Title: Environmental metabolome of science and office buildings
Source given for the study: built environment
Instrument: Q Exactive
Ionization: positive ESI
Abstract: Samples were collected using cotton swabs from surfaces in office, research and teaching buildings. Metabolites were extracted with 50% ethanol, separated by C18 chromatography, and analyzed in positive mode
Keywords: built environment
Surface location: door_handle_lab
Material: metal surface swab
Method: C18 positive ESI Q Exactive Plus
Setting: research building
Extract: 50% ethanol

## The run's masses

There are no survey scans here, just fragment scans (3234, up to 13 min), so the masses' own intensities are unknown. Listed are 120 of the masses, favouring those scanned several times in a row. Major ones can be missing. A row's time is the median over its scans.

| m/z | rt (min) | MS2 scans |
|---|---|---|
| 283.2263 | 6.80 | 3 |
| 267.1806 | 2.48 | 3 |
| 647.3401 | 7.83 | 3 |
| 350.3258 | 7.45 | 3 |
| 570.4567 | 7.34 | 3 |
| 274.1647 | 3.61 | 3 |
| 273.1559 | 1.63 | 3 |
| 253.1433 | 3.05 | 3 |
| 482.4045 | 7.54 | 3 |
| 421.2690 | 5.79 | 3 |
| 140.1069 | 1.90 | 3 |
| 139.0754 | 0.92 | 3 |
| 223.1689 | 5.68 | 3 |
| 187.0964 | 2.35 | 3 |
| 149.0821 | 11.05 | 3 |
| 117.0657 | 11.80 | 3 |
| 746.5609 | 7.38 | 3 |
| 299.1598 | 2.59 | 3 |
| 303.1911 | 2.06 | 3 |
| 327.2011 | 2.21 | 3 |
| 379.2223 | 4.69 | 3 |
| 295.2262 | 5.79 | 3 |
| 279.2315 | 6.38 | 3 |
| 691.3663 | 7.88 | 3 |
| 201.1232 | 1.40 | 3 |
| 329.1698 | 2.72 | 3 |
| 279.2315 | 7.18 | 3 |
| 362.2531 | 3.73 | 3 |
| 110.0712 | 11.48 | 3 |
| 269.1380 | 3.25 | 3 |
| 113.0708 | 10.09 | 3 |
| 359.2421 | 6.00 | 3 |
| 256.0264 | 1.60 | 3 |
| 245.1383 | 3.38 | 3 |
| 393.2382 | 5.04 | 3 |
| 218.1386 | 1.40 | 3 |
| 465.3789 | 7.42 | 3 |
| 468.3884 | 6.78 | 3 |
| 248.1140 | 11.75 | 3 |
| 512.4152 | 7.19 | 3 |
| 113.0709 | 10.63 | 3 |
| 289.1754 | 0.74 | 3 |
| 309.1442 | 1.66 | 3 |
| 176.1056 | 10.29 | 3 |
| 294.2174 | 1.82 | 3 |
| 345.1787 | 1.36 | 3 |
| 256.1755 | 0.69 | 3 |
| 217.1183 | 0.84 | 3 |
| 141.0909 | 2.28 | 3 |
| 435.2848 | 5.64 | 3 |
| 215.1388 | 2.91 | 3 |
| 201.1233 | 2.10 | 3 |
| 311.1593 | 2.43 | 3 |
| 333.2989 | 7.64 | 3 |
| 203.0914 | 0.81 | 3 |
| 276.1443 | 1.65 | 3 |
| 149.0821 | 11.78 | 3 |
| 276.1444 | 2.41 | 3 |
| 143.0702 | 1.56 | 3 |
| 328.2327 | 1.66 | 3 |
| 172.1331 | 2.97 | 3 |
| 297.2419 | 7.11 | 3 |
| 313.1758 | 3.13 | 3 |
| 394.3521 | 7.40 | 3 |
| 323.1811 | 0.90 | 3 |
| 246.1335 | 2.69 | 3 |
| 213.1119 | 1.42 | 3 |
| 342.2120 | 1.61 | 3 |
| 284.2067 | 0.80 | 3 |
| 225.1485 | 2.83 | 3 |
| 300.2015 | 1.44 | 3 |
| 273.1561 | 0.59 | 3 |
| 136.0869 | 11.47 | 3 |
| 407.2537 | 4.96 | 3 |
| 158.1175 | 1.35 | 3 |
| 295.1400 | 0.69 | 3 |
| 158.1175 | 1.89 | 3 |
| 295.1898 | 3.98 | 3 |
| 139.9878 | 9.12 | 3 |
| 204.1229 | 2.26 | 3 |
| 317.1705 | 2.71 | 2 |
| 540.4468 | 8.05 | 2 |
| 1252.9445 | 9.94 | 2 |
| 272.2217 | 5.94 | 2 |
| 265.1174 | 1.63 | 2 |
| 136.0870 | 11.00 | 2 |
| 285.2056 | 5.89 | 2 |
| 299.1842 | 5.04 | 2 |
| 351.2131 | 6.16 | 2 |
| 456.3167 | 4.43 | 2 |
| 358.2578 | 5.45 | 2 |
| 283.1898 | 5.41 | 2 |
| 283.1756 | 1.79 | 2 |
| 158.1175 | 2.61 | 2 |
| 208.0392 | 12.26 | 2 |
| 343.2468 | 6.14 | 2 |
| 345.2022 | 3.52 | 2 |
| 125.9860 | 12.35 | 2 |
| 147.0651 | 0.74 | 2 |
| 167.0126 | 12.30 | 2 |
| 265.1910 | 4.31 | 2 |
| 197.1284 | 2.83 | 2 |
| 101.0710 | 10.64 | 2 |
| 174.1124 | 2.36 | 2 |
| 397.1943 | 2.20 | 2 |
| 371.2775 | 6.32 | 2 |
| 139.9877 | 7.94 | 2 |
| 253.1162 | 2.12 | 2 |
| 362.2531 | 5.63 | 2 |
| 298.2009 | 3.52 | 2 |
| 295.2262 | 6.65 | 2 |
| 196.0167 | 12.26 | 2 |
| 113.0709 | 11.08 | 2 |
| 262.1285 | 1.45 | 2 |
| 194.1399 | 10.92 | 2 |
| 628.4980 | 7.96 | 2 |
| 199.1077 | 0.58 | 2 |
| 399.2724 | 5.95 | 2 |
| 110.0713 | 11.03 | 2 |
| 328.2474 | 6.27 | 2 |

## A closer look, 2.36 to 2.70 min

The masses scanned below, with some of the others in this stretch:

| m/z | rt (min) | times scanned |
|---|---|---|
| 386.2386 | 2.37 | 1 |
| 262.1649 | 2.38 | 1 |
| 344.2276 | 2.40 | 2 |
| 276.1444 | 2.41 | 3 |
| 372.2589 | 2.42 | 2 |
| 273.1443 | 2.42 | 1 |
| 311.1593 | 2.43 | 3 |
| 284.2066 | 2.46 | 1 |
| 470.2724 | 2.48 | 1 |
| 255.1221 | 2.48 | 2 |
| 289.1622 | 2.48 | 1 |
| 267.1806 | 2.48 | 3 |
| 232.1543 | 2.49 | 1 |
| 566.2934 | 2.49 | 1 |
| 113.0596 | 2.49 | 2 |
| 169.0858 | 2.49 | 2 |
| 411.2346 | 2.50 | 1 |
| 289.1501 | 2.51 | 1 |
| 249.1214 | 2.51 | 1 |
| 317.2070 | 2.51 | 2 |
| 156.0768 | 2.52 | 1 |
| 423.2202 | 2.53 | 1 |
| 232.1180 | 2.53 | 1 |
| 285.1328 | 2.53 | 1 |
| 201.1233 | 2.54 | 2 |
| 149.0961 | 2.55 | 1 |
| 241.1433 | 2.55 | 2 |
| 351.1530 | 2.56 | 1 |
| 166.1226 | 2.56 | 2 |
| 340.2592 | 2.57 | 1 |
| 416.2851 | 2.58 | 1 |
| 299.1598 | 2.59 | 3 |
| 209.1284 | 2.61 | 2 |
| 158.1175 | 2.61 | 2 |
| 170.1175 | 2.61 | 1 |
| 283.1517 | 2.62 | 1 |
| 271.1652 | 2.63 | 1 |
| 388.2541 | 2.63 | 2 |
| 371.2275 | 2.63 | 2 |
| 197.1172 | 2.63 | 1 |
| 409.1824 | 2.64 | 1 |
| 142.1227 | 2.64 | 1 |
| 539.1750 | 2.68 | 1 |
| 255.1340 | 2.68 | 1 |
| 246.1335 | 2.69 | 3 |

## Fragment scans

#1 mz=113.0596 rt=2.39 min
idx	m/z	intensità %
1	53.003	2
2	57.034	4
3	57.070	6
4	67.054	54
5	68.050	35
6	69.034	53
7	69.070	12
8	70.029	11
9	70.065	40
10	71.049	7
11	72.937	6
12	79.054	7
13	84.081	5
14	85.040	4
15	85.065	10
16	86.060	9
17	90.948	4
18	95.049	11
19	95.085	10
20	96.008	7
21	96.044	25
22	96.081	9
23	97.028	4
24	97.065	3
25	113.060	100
Neutral losses: H2O to 95.049, CO to 85.065, CO2 to 69.070, CH2O2 to 67.054. By mass alone: 97.065 C6H9O+, 97.028 C5H5O2+, 95.049 C6H7O+, 85.065 C5H9O+, 85.040 C3H5N2O+, 79.054 C6H7+, 71.049 C4H7O+, 70.029 C3H4NO+, 69.070 C5H9+, 69.034 C4H5O+, 68.050 C4H6N+, 67.054 C5H7+, 57.070 C4H9+, 57.034 C3H5O+.

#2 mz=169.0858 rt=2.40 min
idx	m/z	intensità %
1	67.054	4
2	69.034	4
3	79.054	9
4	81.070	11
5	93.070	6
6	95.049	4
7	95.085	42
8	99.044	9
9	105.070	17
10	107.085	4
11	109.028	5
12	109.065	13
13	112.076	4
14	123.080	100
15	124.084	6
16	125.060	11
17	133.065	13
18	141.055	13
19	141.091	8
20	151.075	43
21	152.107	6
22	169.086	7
The ion is C9H13O3+.
Peaks: 67.054 C5H7+; 69.034 C4H5O+; 79.054 C6H7+ (C3H6O3 lost); 81.070 C6H9+ (C3H4O3 lost); 93.070 C7H9+ (C2H4O3 lost); 95.049 C6H7O+ (C3H6O2 lost); 95.085 C7H11+ (C2H2O3 lost); 99.044 C5H7O2+ (C4H6O lost); 105.070 C8H9+ (CH2O2 + H2O lost); 107.085 C8H11+ (CH2O3 lost); 109.028 C6H5O2+ (C3H8O lost); 109.065 C7H9O+ (C2H4O2 lost); 123.080 C8H11O+ (CH2O2 lost); 125.060 C7H9O2+ (C2H4O lost); 133.065 C9H9O+ (2 H2O lost); 141.055 C7H9O3+ (C2H4 lost); 141.091 C8H13O2+ (CO lost); 151.075 C9H11O2+ (H2O lost); 169.086 precursor

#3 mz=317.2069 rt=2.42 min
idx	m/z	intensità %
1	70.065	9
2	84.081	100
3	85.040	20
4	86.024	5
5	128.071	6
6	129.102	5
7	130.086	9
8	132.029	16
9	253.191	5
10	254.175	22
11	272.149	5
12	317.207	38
Ion formula probably C15H29N2O5+.
Peaks: 70.065 C4H8N+; 84.081 C5H10N+; 85.040 C3H5N2O+; 86.024 C3H4NO2+; 128.071 C6H10NO2+; 129.102 C6H13N2O+; 130.086 C6H12NO2+; 132.029 C4H6NO4+; 253.191 C14H25N2O2+ (CH2O2 + H2O lost); 254.175 C14H24NO3+ (CH5NO2 lost); 272.149 C13H22NO5+ (C2H7N lost); 317.207 precursor

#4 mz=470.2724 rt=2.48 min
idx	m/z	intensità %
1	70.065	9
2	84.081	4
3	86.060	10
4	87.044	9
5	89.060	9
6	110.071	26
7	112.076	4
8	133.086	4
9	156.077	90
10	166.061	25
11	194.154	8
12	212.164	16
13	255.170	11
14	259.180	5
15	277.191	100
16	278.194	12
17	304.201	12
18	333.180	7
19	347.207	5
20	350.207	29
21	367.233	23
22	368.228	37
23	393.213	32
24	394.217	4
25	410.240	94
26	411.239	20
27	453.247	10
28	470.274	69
Neutral losses: NH3 to 453.247. By mass alone: 156.077 C6H10N3O2+, 110.071 C5H8N3+, 89.060 C4H9O2+, 87.044 C4H7O2+, 86.060 C4H8NO+, 70.065 C4H8N+.

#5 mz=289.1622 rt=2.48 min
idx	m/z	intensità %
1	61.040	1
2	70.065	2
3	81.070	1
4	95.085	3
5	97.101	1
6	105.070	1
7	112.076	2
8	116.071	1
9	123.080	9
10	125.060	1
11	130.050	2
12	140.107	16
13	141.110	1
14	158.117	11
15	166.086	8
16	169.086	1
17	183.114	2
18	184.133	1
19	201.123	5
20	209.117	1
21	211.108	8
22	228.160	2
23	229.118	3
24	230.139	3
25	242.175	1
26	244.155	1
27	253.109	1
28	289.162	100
The ion is C12H26NaO6+. Another ion of the same compound would help confirm this.

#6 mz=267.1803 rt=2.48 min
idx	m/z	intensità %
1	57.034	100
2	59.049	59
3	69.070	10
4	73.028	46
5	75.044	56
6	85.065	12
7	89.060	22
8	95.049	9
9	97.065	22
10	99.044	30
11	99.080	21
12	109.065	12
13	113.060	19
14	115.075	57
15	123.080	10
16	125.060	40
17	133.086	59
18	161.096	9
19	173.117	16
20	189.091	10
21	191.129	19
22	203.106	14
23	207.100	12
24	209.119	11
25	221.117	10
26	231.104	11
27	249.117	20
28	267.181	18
Likely formula C12H26O6 ([M+H]+, ion C12H27O6+).
Candidates for C12H26O6 [M+H]+, with the chance of each: 1-[2,3-bis(2-hydroxypropoxy)propoxy]propan-2-ol, CC(O)COCC(COCC(C)O)OCC(C)O: 9%; 3-[2,3-bis(3-hydroxypropoxy)propoxy]propan-1-ol, OCCCOCC(COCCCO)OCCCO: 6%; not listed: 85%
Peaks: 57.034 C3H5O+; 59.049 C3H7O+; 69.070 C5H9+; 73.028 C3H5O2+; 75.044 C3H7O2+; 85.065 C5H9O+; 89.060 C4H9O2+; 95.049 C6H7O+; 97.065 C6H9O+; 99.044 C5H7O2+; 99.080 C6H11O+; 109.065 C7H9O+; 113.060 C6H9O2+; 115.075 C6H11O2+; 123.080 C8H11O+; 125.060 C7H9O2+; 133.086 C6H13O3+; 173.117 C9H17O3+; 267.181 precursor

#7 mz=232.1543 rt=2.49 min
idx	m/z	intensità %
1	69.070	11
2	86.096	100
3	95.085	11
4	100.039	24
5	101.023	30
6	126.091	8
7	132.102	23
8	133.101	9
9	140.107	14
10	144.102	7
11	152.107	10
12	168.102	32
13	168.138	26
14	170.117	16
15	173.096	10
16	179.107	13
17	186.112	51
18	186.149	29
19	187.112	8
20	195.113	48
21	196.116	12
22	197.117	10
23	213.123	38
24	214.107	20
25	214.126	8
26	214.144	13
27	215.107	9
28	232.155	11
The ion is C11H22NO4+.
Peaks: 69.070 C5H9+; 86.096 C5H12N+; 95.085 C7H11+; 100.039 C4H6NO2+; 101.023 C4H5O3+; 126.091 C7H12NO+; 132.102 C6H14NO2+; 133.101 C10H13+; 140.107 C8H14NO+ (C3H8O3 lost); 144.102 C7H14NO2+ (C4H8O2 lost); 152.107 C9H14NO+; 168.102 C9H14NO2+; 168.138 C10H18NO+ (CH2O2 + H2O lost); 170.117 C9H16NO2+ (C2H6O2 lost); 179.107 C11H15O2+ (2 H2O + NH3 lost); 186.112 C9H16NO3+ (C2H6O lost); 186.149 C10H20NO2+ (CH2O2 lost); 214.144 C11H20NO3+ (H2O lost); 232.155 precursor

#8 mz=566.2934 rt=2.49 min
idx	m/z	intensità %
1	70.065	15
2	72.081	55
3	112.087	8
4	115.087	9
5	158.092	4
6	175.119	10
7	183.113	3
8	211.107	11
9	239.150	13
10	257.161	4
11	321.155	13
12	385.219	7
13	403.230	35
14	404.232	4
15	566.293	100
By mass alone: 158.092 C6H12N3O2+, 115.087 C5H11N2O+, 112.087 C5H10N3+, 72.081 C4H10N+, 70.065 C4H8N+.

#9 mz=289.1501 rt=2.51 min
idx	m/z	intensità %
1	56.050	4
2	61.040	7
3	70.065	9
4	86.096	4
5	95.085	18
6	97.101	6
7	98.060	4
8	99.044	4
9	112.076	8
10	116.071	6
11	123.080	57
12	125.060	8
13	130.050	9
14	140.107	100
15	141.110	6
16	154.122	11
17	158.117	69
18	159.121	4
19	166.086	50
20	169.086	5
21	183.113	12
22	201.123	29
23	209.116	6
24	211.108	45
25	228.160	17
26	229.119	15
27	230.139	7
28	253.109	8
Ion formula probably C11H21N4O5+. The call may need more than this one scan.
Peaks: 56.050 C3H6N+; 70.065 C4H8N+; 86.096 C5H12N+; 95.085 C7H11+; 97.101 C7H13+; 98.060 C5H8NO+; 99.044 C5H7O2+; 112.076 C6H10NO+; 116.071 C5H10NO2+; 123.080 C8H11O+; 125.060 C7H9O2+; 130.050 C5H8NO3+; 140.107 C8H14NO+; 154.122 C9H16NO+; 158.117 C8H16NO2+; 166.086 C9H12NO2+; 169.086 C9H13O3+; 183.113 C9H15N2O2+; 201.123 C9H17N2O3+ (C2H4N2O2 lost); 211.108 C10H15N2O3+ (CH6N2O2 lost); 229.119 C10H17N2O4+ (CH4N2O lost)

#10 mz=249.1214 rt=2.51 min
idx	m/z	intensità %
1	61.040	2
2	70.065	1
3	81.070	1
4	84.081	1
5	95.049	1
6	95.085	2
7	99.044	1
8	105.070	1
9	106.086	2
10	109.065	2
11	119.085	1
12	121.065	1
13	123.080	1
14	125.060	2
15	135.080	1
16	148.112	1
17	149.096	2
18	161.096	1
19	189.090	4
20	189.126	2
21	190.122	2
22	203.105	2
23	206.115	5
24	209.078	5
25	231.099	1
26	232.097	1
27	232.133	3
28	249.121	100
Neutral losses: HNCO to 206.115. By mass alone: 149.096 C10H13O+, 148.112 C10H14N+, 135.080 C9H11O+, 125.060 C7H9O2+, 123.080 C8H11O+, 121.065 C8H9O+, 119.085 C9H11+, 109.065 C7H9O+, 106.086 C4H12NO2+, 105.070 C8H9+, 99.044 C5H7O2+, 95.085 C7H11+, 95.049 C6H7O+, 84.081 C5H10N+, 81.070 C6H9+, 70.065 C4H8N+.

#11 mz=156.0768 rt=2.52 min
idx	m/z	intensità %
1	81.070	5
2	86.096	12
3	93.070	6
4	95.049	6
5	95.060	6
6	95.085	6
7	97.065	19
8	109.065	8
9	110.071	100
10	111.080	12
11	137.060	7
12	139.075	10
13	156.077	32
Likely histidine, NC(Cc1c[nH]cn1)C(=O)O (C6H9N3O2, [M+H]+).
Candidates for C6H9N3O2 [M+H]+, with the chance of each: histidine, NC(Cc1c[nH]cn1)C(=O)O: 76%; 2-(2-amino-1H-imidazol-5-yl)propanoic acid, CC(C(=O)O)c1cnc(N)[nH]1: 4%; not listed: 20%
Peaks: 95.060 C5H7N2+ (CH3NO2 lost); 110.071 C5H8N3+ histidine immonium; 156.077 precursor

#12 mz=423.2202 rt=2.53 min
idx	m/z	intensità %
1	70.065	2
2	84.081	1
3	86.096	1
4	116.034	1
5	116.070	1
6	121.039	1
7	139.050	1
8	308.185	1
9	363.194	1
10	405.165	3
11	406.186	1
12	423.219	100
By mass alone: 139.050 C6H7N2O2+, 116.070 C5H10NO2+, 116.034 C4H6NO3+, 86.096 C5H12N+, 84.081 C5H10N+, 70.065 C4H8N+.

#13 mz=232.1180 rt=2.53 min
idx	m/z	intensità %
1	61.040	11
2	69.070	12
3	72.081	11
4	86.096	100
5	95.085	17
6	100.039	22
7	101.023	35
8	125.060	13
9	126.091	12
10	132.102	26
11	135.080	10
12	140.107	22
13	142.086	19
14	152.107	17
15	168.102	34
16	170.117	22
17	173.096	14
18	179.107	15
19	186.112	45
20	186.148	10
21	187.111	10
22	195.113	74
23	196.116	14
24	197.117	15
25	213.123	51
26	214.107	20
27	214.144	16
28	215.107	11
[M+H]+ of C10H17NO5; a weak lead is 2-(3-carboxypropanoylamino)-3-methylpentanoic acid, CCC(C)C(NC(=O)CCC(=O)O)C(=O)O or something close to it. Likely class: Carboxylic acids and derivatives.
Candidates for C10H17NO5 [M+H]+, with the chance of each: 2-(3-carboxypropanoylamino)-3-methylpentanoic acid, CCC(C)C(NC(=O)CCC(=O)O)C(=O)O: 43%; N-succinyl-leucine, CC(C)CC(NC(=O)CCC(=O)O)C(=O)O: 16%; not listed: 41%
Peaks: 69.070 C5H9+; 72.081 C4H10N+; 86.096 C5H12N+; 95.085 C7H11+; 100.039 C4H6NO2+; 101.023 C4H5O3+; 125.060 C7H9O2+; 126.091 C7H12NO+; 132.102 C6H14NO2+; 135.080 C9H11O+; 140.107 C8H14NO+ (C2H4O4 lost); 142.086 C7H12NO2+ (C3H6O3 lost); 152.107 C9H14NO+ (CH4O4 lost); 168.102 C9H14NO2+ (CH2O2 + H2O lost); 170.117 C9H16NO2+ (CH2O3 lost); 186.112 C9H16NO3+ (CH2O2 lost); 214.107 C10H16NO4+ (H2O lost)

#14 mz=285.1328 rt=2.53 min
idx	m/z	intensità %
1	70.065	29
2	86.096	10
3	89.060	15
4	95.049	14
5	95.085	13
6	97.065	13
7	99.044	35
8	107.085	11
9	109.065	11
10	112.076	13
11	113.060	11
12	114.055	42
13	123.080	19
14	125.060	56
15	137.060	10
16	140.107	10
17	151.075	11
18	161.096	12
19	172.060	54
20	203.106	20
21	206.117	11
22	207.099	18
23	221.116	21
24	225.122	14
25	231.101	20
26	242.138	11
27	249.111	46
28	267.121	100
Neutral losses: H2O to 267.121, 2 H2O to 249.111, 3 H2O to 231.101, CH2O2 + H2O to 221.116. By mass alone: 140.107 C8H14NO+, 137.060 C8H9O2+, 125.060 C7H9O2+, 123.080 C8H11O+, 114.055 C5H8NO2+, 113.060 C6H9O2+, 112.076 C6H10NO+, 109.065 C7H9O+, 107.085 C8H11+, 99.044 C5H7O2+, 97.065 C6H9O+, 95.085 C7H11+, 95.049 C6H7O+, 89.060 C4H9O2+, 86.096 C5H12N+, 70.065 C4H8N+.

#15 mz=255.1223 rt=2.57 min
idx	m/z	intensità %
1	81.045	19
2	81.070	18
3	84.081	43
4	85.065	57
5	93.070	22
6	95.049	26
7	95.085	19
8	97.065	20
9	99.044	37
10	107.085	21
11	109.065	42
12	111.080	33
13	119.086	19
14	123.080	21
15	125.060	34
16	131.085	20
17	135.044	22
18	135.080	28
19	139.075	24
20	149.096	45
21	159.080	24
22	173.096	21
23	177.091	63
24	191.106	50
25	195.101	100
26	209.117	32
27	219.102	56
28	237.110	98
Neutral losses: 2 H2O to 219.102, C2H4O2 to 195.101, CH2O2 + H2O to 191.106, C6H10O4 to 109.065. By mass alone: 149.096 C10H13O+, 135.080 C9H11O+, 131.085 C10H11+, 125.060 C7H9O2+, 123.080 C8H11O+, 119.086 C9H11+, 111.080 C7H11O+, 109.065 C7H9O+, 107.085 C8H11+, 99.044 C5H7O2+, 97.065 C6H9O+, 95.085 C7H11+, 95.049 C6H7O+, 93.070 C7H9+, 85.065 C5H9O+, 84.081 C5H10N+, 81.070 C6H9+, 81.045 C4H5N2+.

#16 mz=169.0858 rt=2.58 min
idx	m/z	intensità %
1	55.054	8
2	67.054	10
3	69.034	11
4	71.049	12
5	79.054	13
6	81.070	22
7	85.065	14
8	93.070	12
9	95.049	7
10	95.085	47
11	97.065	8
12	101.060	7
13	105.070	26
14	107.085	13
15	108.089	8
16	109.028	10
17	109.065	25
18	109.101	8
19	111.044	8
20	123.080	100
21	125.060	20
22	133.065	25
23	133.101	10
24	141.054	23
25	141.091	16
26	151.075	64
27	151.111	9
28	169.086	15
The ion is C9H13O3+.
Peaks: 55.054 C4H7+; 67.054 C5H7+; 69.034 C4H5O+; 71.049 C4H7O+ (C5H6O2 lost); 79.054 C6H7+ (C3H6O3 lost); 81.070 C6H9+ (C3H4O3 lost); 85.065 C5H9O+ (C4H4O2 lost); 93.070 C7H9+ (C2H4O3 lost); 95.049 C6H7O+ (C3H6O2 lost); 95.085 C7H11+ (C2H2O3 lost); 97.065 C6H9O+ (C3H4O2 lost); 101.060 C5H9O2+ (C4H4O lost); 105.070 C8H9+ (CH2O2 + H2O lost); 107.085 C8H11+ (CH2O3 lost); 109.028 C6H5O2+ (C3H8O lost); 109.065 C7H9O+ (C2H4O2 lost); 111.044 C6H7O2+ (C3H6O lost); 123.080 C8H11O+ (CH2O2 lost); 125.060 C7H9O2+ (C2H4O lost); 133.065 C9H9O+ (2 H2O lost); 141.054 C7H9O3+ (C2H4 lost); 141.091 C8H13O2+ (CO lost); 151.075 C9H11O2+ (H2O lost); 169.086 precursor

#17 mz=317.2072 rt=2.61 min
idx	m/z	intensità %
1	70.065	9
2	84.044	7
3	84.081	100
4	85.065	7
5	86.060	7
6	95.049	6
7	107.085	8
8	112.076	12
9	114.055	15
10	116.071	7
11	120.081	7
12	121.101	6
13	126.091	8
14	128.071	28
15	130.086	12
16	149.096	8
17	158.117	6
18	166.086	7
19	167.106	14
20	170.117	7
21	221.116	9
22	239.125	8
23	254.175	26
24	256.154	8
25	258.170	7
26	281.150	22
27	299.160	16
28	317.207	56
Likely formula C15H28N2O5 ([M+H]+, ion C15H29N2O5+).
Candidates for C15H28N2O5 [M+H]+, with the chance of each: 9-[[(5S)-5-amino-5-carboxypentyl]amino]-9-oxononanoic acid, NC(CCCCNC(=O)CCCCCCCC(=O)O)C(=O)O: 15%; 9-[[(1S)-5-amino-1-carboxypentyl]amino]-9-oxononanoic acid, NCCCCC(NC(=O)CCCCCCCC(=O)O)C(=O)O (in silico): 11%; not listed: 74%
Peaks: 70.065 C4H8N+; 84.044 C4H6NO+; 84.081 C5H10N+; 85.065 C5H9O+; 86.060 C4H8NO+; 95.049 C6H7O+; 107.085 C8H11+; 112.076 C6H10NO+; 114.055 C5H8NO2+; 116.071 C5H10NO2+; 120.081 C8H10N+; 121.101 C9H13+; 126.091 C7H12NO+; 128.071 C6H10NO2+; 130.086 C6H12NO2+; 149.096 C10H13O+; 158.117 C8H16NO2+; 166.086 C9H12NO2+; 167.106 C10H15O2+; 170.117 C9H16NO2+; 221.116 C13H17O3+; 254.175 C14H24NO3+ (CH5NO2 lost); 256.154 C13H22NO4+ (C2H7NO lost); 258.170 C13H24NO4+ (C2H5NO lost); 317.207 precursor

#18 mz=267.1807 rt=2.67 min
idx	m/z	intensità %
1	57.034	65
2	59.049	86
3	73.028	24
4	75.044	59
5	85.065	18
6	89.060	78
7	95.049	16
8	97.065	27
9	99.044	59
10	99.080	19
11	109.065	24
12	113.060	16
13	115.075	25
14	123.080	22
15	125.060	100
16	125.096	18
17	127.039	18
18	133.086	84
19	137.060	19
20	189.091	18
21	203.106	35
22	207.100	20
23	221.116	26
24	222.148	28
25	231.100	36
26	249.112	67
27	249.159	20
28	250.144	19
Likely formula C12H26O6 ([M+H]+, ion C12H27O6+). A better scan would help confirm this.
Peaks: 57.034 C3H5O+; 59.049 C3H7O+; 73.028 C3H5O2+; 75.044 C3H7O2+; 85.065 C5H9O+; 89.060 C4H9O2+; 95.049 C6H7O+; 97.065 C6H9O+; 99.044 C5H7O2+; 99.080 C6H11O+; 109.065 C7H9O+; 113.060 C6H9O2+; 115.075 C6H11O2+; 123.080 C8H11O+; 125.060 C7H9O2+; 125.096 C8H13O+; 127.039 C6H7O3+; 133.086 C6H13O3+; 137.060 C8H9O2+

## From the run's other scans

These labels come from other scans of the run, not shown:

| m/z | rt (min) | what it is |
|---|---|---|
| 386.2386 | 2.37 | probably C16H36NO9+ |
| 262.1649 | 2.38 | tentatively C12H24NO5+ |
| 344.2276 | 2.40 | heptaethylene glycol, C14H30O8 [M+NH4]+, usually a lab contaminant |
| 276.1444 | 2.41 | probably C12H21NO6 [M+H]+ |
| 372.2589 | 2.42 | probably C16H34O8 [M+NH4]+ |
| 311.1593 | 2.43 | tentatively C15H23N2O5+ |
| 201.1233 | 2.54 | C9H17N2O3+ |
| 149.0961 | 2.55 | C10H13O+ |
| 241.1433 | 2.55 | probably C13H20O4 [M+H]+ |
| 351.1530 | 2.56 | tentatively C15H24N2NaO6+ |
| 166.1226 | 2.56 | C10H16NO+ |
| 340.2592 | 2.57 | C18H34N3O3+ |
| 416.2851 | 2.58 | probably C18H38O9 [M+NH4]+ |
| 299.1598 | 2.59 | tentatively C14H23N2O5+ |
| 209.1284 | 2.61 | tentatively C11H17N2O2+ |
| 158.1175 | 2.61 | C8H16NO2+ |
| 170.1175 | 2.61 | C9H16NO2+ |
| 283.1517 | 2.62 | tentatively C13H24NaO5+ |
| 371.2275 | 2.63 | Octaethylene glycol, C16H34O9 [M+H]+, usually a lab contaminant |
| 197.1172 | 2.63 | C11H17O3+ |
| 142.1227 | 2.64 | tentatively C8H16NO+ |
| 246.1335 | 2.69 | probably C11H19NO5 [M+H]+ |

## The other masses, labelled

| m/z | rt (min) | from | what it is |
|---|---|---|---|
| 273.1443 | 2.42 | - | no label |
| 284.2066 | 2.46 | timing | probably [M+NH4]+ of the molecule that gives 267.1806 (C12H26O6) |
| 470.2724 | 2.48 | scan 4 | no label |
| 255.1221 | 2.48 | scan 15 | no label |
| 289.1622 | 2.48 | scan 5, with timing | probably [M+Na]+ of the molecule that gives 267.1806 (C12H26O6) |
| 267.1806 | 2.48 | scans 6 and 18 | probably C12H26O6 [M+H]+ |
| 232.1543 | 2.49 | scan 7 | C11H22NO4+ |
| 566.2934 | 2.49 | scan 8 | no label |
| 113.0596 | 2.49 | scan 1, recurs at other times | no label (perhaps background, or a peak's tail) |
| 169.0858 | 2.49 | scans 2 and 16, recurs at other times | C9H13O3+ (perhaps background, or a peak's tail) |
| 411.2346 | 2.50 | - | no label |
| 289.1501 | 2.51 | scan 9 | tentatively C11H21N4O5+ |
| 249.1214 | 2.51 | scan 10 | no label |
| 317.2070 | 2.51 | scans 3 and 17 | probably C15H28N2O5 [M+H]+ |
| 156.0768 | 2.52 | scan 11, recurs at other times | likely histidine, C6H9N3O2 [M+H]+ (perhaps background, or a peak's tail) |
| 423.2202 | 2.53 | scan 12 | no label |
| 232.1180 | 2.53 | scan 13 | tentatively 2-(3-carboxypropanoylamino)-3-methylpentanoic acid or an isomer, C10H17NO5 [M+H]+ |
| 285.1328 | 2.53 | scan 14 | no label |
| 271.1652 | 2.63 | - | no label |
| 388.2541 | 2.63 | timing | probably [M+NH4]+ of the molecule that gives 371.2275 (Octaethylene glycol), usually a lab contaminant |
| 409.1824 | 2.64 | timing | probably [M+K]+ of the molecule that gives 371.2275 (Octaethylene glycol), usually a lab contaminant |
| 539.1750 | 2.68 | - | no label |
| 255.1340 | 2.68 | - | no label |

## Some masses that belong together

- At 2.48 min, 3 masses probably come from one molecule, C12H26O6: 267.1806 [M+H]+, 289.1622 [M+Na]+ and 284.2066 [M+NH4]+.
- At 2.63 min, 3 masses probably come from one molecule, Octaethylene glycol (C16H34O9), usually a lab contaminant: 371.2275 [M+H]+, 388.2541 [M+NH4]+ and 409.1824 [M+K]+.